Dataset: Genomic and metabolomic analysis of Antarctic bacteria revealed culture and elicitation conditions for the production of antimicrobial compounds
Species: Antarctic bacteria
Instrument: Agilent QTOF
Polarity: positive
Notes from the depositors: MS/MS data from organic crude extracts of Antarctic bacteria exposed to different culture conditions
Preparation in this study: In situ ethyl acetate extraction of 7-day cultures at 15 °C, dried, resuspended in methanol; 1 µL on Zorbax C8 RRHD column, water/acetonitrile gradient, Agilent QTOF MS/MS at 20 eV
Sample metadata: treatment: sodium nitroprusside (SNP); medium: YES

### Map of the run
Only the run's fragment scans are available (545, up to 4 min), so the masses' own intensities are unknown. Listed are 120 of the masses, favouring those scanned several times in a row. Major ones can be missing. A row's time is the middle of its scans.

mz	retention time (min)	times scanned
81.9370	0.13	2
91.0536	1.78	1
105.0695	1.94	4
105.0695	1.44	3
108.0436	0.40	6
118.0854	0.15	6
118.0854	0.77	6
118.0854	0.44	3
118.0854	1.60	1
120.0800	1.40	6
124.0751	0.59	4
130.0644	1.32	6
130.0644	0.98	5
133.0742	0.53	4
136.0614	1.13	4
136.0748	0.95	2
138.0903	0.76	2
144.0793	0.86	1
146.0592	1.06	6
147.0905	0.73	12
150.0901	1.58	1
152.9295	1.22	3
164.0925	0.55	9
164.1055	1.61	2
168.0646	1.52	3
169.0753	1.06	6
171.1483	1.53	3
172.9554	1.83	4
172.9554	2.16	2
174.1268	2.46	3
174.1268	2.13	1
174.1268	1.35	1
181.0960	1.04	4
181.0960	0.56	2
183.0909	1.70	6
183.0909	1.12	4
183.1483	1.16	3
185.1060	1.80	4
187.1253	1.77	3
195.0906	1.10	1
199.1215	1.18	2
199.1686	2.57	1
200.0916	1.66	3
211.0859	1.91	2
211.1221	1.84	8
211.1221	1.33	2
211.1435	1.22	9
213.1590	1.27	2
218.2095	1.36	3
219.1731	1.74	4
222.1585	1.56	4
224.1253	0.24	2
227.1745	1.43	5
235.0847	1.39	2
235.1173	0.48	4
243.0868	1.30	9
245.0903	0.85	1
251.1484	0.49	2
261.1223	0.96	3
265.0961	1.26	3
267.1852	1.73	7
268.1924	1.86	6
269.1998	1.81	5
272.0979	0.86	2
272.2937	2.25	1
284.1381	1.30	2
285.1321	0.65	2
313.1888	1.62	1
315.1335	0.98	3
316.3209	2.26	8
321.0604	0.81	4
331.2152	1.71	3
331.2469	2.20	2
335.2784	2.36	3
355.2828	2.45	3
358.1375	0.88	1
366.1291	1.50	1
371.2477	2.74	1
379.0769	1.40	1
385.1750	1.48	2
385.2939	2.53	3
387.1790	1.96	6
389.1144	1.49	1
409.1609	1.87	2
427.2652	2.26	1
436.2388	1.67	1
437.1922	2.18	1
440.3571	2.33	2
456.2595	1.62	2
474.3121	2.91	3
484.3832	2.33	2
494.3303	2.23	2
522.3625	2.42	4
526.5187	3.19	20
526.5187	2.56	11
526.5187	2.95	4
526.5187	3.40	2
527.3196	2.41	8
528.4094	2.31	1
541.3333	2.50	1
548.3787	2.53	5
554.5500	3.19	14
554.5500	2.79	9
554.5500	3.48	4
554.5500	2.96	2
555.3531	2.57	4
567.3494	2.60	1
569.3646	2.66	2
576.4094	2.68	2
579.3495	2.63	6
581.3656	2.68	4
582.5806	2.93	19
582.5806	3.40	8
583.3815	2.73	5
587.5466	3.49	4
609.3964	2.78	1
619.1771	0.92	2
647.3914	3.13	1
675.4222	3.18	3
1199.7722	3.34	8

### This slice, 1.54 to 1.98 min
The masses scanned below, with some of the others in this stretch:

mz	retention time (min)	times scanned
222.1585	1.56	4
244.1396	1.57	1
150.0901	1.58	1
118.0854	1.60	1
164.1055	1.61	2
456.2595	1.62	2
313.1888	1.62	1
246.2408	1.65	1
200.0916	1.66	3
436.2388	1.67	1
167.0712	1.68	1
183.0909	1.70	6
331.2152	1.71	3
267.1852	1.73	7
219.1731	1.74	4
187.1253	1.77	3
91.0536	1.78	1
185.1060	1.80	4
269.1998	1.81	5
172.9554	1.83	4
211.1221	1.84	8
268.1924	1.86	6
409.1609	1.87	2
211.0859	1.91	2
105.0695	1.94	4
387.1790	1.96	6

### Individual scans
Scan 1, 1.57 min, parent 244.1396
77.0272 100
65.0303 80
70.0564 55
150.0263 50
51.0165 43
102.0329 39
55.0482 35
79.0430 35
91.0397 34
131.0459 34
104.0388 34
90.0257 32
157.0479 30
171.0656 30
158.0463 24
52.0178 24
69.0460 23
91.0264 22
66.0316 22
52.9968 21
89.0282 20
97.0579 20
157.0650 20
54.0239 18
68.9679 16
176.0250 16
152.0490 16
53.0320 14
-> Small ions: 69.0460 C3H5N2+, 52.0178 C3H2N+.

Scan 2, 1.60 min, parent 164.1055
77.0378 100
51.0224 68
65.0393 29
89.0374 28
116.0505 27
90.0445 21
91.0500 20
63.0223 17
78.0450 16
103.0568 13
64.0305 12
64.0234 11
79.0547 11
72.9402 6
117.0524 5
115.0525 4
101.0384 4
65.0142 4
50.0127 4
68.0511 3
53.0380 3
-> Fragments: 77.0378 C6H5+, 51.0224 C4H3+. Ion C10H14NO+, likely [M+H]+ of C10H13NO; structure open. Confidence 0.98. Likely class: Benzene and substituted derivatives.
Candidates for C10H13NO [M+H]+, with the chance of each:
0.41 Methcathinone, CNC(C)C(=O)c1ccccc1
0.59 other

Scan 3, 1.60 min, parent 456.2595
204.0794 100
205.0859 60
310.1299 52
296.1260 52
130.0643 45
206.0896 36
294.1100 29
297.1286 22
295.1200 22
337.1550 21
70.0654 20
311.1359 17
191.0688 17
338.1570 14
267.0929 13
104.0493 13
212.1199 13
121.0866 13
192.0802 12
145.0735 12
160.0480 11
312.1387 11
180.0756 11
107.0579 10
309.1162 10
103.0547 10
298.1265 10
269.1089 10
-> Small ions: 104.0493 C7H6N+, 103.0547 C8H7+, 70.0654 C4H8N+. Often a marker: 70.0654 (proline immonium); isomers are possible.

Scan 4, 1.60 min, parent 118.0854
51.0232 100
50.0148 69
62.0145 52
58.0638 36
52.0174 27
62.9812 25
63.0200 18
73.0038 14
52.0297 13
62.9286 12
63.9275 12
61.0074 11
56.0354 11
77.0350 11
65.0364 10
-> Precursor loses C2H4O2 to 58.0638. Peaks explained: 58.0638 C3H8N+, 52.0174 C3H2N+, 51.0232 C4H3+. Tentative composition C5H12NO2+. Confidence 0.67.

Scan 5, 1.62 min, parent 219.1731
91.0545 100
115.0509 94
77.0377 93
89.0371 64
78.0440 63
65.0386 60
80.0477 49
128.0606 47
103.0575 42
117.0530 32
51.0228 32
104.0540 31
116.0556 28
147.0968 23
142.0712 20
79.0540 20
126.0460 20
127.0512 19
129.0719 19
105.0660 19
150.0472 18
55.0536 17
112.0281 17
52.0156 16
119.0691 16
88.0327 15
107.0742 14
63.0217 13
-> The ion is C15H23O+. This scan alone may not settle the call. Much of the strong signal is not assigned to this ion.

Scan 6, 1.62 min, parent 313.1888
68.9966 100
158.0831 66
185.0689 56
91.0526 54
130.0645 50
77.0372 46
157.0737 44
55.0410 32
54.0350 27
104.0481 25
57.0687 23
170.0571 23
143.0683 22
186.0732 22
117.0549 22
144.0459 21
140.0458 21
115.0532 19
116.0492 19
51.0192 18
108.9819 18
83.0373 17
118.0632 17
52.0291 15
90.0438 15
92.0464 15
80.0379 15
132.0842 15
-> Tentative composition C19H25N2O2+. This scan alone may not settle the call. Confidence 0.77.

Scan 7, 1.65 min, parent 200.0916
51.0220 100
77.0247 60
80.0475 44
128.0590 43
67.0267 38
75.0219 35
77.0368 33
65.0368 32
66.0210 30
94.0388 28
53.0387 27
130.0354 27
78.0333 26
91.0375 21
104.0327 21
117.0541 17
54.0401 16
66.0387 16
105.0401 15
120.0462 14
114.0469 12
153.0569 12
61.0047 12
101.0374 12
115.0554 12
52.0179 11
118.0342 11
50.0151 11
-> Small ions: 117.0541 C5H9O3+, 104.0327 C3H6NO3+, 91.0375 C3H7O3+, 53.0387 C4H5+, 52.0179 C3H2N+.

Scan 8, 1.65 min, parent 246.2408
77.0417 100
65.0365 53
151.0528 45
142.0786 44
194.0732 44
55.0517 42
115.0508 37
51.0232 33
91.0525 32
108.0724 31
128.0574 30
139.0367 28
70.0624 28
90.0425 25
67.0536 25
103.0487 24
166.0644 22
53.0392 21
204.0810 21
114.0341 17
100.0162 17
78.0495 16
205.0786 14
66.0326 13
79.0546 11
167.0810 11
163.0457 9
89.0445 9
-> Tentative composition C14H32NO2+. This scan alone may not settle the call. Much of the strong signal is not assigned to this ion.

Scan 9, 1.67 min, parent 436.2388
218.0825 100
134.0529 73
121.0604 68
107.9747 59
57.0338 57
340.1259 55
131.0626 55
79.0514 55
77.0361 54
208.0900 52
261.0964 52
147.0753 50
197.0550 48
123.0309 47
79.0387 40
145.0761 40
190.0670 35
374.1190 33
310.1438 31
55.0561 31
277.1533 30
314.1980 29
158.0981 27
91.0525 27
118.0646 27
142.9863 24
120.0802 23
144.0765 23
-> Small ions: 79.0387 C2H7O3+, 57.0338 C3H5O+.

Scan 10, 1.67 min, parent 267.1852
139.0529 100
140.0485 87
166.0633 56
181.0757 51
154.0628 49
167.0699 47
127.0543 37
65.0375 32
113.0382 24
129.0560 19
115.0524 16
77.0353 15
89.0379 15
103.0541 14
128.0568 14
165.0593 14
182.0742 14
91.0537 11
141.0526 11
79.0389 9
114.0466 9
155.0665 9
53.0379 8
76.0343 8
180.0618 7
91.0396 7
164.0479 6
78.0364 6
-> Reads as calcium adduct ion (CaC14H29NO+). Confidence 0.55.

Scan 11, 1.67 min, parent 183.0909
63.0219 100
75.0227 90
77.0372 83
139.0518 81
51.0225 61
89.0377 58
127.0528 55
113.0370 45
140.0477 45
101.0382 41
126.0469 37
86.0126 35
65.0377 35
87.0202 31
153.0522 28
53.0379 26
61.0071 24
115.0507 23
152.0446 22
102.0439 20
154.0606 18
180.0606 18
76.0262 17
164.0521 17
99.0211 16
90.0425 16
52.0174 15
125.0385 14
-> Fragment formulas: 127.0528 C10H7+, 113.0370 C9H5+, 89.0377 C7H5+, 77.0372 C6H5+, 63.0219 C5H3+, 51.0225 C4H3+. Ion C12H11N2+, likely [M+H]+ of C12H10N2; structure open. Confidence 0.97.
Candidates for C12H10N2 [M+H]+, with the chance of each:
0.07 5,10-dihydrophenazine, c1ccc2c(c1)Nc1ccccc1N2
0.05 9H-carbazol-3-amine, Nc1ccc2[nH]c3ccccc3c2c1
0.88 other

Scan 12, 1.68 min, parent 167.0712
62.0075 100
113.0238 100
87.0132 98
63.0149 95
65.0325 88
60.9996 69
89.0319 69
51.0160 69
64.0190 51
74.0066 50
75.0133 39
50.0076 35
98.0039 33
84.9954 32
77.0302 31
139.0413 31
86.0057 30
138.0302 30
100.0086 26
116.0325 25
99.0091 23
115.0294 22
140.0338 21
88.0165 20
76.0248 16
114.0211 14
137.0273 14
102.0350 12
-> Precursor loses C2H4 to 139.0413, C5H8 to 99.0091. Small ions: 113.0238 C5H5O3+.

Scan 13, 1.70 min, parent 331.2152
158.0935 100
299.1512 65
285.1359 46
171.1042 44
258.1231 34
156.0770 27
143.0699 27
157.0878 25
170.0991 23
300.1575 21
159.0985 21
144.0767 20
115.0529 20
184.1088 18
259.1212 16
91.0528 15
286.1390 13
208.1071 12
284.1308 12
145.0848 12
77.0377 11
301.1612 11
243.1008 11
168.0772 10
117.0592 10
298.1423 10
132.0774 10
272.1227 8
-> Tentative composition C23H27N2+. This scan alone may not settle the call. Much of the strong signal is not assigned to this ion.

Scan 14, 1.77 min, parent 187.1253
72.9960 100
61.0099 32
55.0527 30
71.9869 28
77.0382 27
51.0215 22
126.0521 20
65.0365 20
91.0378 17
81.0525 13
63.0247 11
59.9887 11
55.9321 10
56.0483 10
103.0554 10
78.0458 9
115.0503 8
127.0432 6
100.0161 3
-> Tentative composition C9H19N2S+. This scan alone may not settle the call. Much of the strong signal is not assigned to this ion.

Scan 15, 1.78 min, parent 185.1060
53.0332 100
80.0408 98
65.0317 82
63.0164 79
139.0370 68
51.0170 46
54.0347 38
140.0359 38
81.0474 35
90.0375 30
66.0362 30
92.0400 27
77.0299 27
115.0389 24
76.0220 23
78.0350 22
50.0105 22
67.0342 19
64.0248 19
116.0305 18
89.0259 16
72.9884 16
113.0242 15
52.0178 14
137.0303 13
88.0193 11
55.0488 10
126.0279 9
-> The ion is C12H13N2+. This scan alone may not settle the call. Much of the strong signal is not assigned to this ion.

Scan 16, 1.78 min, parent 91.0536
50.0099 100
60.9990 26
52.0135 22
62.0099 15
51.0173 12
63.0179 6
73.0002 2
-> The ion is C7H7+. This scan alone may not settle the call. Much of the strong signal is not assigned to this ion.

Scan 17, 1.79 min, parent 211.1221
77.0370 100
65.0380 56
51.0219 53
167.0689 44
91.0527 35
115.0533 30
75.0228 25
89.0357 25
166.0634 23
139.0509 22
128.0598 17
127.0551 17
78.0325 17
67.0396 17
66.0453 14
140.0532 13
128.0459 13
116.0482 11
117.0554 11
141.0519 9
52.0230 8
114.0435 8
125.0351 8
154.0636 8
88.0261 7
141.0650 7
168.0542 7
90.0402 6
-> Fragment formulas: 91.0527 C7H7+, 77.0370 C6H5+, 65.0380 C5H5+, 51.0219 C4H3+. Ion C14H15N2+, likely [M+H]+ of C14H14N2; structure open. Confidence 0.87.
Candidates for C14H14N2 [M+H]+, with the chance of each:
0.07 N,N-diphenylaziridin-1-amine, c1ccc(N(c2ccccc2)N2CC2)cc1
0.05 2-ethenyl-1,1-diphenylhydrazine, C=CNN(c1ccccc1)c1ccccc1
0.88 other

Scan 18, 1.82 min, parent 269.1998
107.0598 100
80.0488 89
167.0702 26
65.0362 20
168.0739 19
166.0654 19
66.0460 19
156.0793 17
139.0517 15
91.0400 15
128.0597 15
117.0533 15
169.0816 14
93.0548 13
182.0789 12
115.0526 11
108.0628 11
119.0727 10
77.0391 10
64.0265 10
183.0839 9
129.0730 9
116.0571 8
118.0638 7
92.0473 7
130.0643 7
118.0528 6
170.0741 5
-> Ion C18H25N2+, likely [M+H]+ of C18H24N2; structure open. This scan alone may not settle the call. Confidence 0.93.
Candidates for C18H24N2 [M+H]+, with the chance of each:
0.22 6PPD, CC(C)CC(C)Nc1ccc(Nc2ccccc2)cc1
0.11 4-N-hexan-2-yl-1-N-phenylbenzene-1,4-diamine, CCCCC(C)Nc1ccc(Nc2ccccc2)cc1
0.67 other

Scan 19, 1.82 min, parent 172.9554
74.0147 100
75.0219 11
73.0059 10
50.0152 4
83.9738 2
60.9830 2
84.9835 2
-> Reads as inorganic or metal-containing ion. This scan alone may not settle the call. Confidence 0.78.

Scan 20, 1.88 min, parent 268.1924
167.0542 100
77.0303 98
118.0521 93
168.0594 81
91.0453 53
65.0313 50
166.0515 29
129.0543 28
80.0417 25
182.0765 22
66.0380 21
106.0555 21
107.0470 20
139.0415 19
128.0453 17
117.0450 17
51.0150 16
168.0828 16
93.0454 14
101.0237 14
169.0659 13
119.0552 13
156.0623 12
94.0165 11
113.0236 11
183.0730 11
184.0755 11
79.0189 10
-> Small ions: 113.0236 C5H5O3+.

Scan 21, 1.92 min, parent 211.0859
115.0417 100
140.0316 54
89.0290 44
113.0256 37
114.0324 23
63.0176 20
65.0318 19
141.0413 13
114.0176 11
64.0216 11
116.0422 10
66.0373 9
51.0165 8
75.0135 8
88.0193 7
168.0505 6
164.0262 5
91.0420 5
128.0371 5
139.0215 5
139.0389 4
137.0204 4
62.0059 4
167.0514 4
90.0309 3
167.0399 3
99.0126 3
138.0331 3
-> Tentative composition C13H11N2O+. This scan alone may not settle the call. Much of the strong signal is not assigned to this ion.

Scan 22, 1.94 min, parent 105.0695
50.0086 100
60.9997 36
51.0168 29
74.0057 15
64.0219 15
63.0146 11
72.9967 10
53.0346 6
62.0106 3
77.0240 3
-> The ion is C8H9+. Much of the strong signal is not assigned to this ion.

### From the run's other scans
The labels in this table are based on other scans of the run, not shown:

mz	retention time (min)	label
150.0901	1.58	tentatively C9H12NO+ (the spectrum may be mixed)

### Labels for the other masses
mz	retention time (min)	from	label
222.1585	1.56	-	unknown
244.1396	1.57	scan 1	unknown
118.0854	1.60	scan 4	tentatively C5H12NO2+
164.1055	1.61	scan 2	probably C10H13NO [M+H]+
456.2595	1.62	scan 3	unknown
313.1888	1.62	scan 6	tentatively C19H25N2O2+
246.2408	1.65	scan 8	tentatively C14H32NO2+ (the spectrum may be mixed)
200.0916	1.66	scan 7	unknown
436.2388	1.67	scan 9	unknown
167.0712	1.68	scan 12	unknown
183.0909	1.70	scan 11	probably C12H10N2 [M+H]+
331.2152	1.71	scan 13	tentatively C23H27N2+ (the spectrum may be mixed)
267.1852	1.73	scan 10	probably a calcium adduct ion
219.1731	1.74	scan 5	probably C15H23O+ (the spectrum may be mixed)
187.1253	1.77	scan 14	tentatively C9H19N2S+ (the spectrum may be mixed)
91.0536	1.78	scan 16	probably C7H7+ (the spectrum may be mixed)
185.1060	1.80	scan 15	probably C12H13N2+ (the spectrum may be mixed)
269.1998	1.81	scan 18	probably C18H24N2 [M+H]+
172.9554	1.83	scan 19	probably an inorganic or metal-containing ion
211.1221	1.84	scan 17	probably C14H14N2 [M+H]+
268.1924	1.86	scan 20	unknown
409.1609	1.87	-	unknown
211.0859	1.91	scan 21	tentatively C13H11N2O+ (the spectrum may be mixed)
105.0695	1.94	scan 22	probably C8H9+ (the spectrum may be mixed)
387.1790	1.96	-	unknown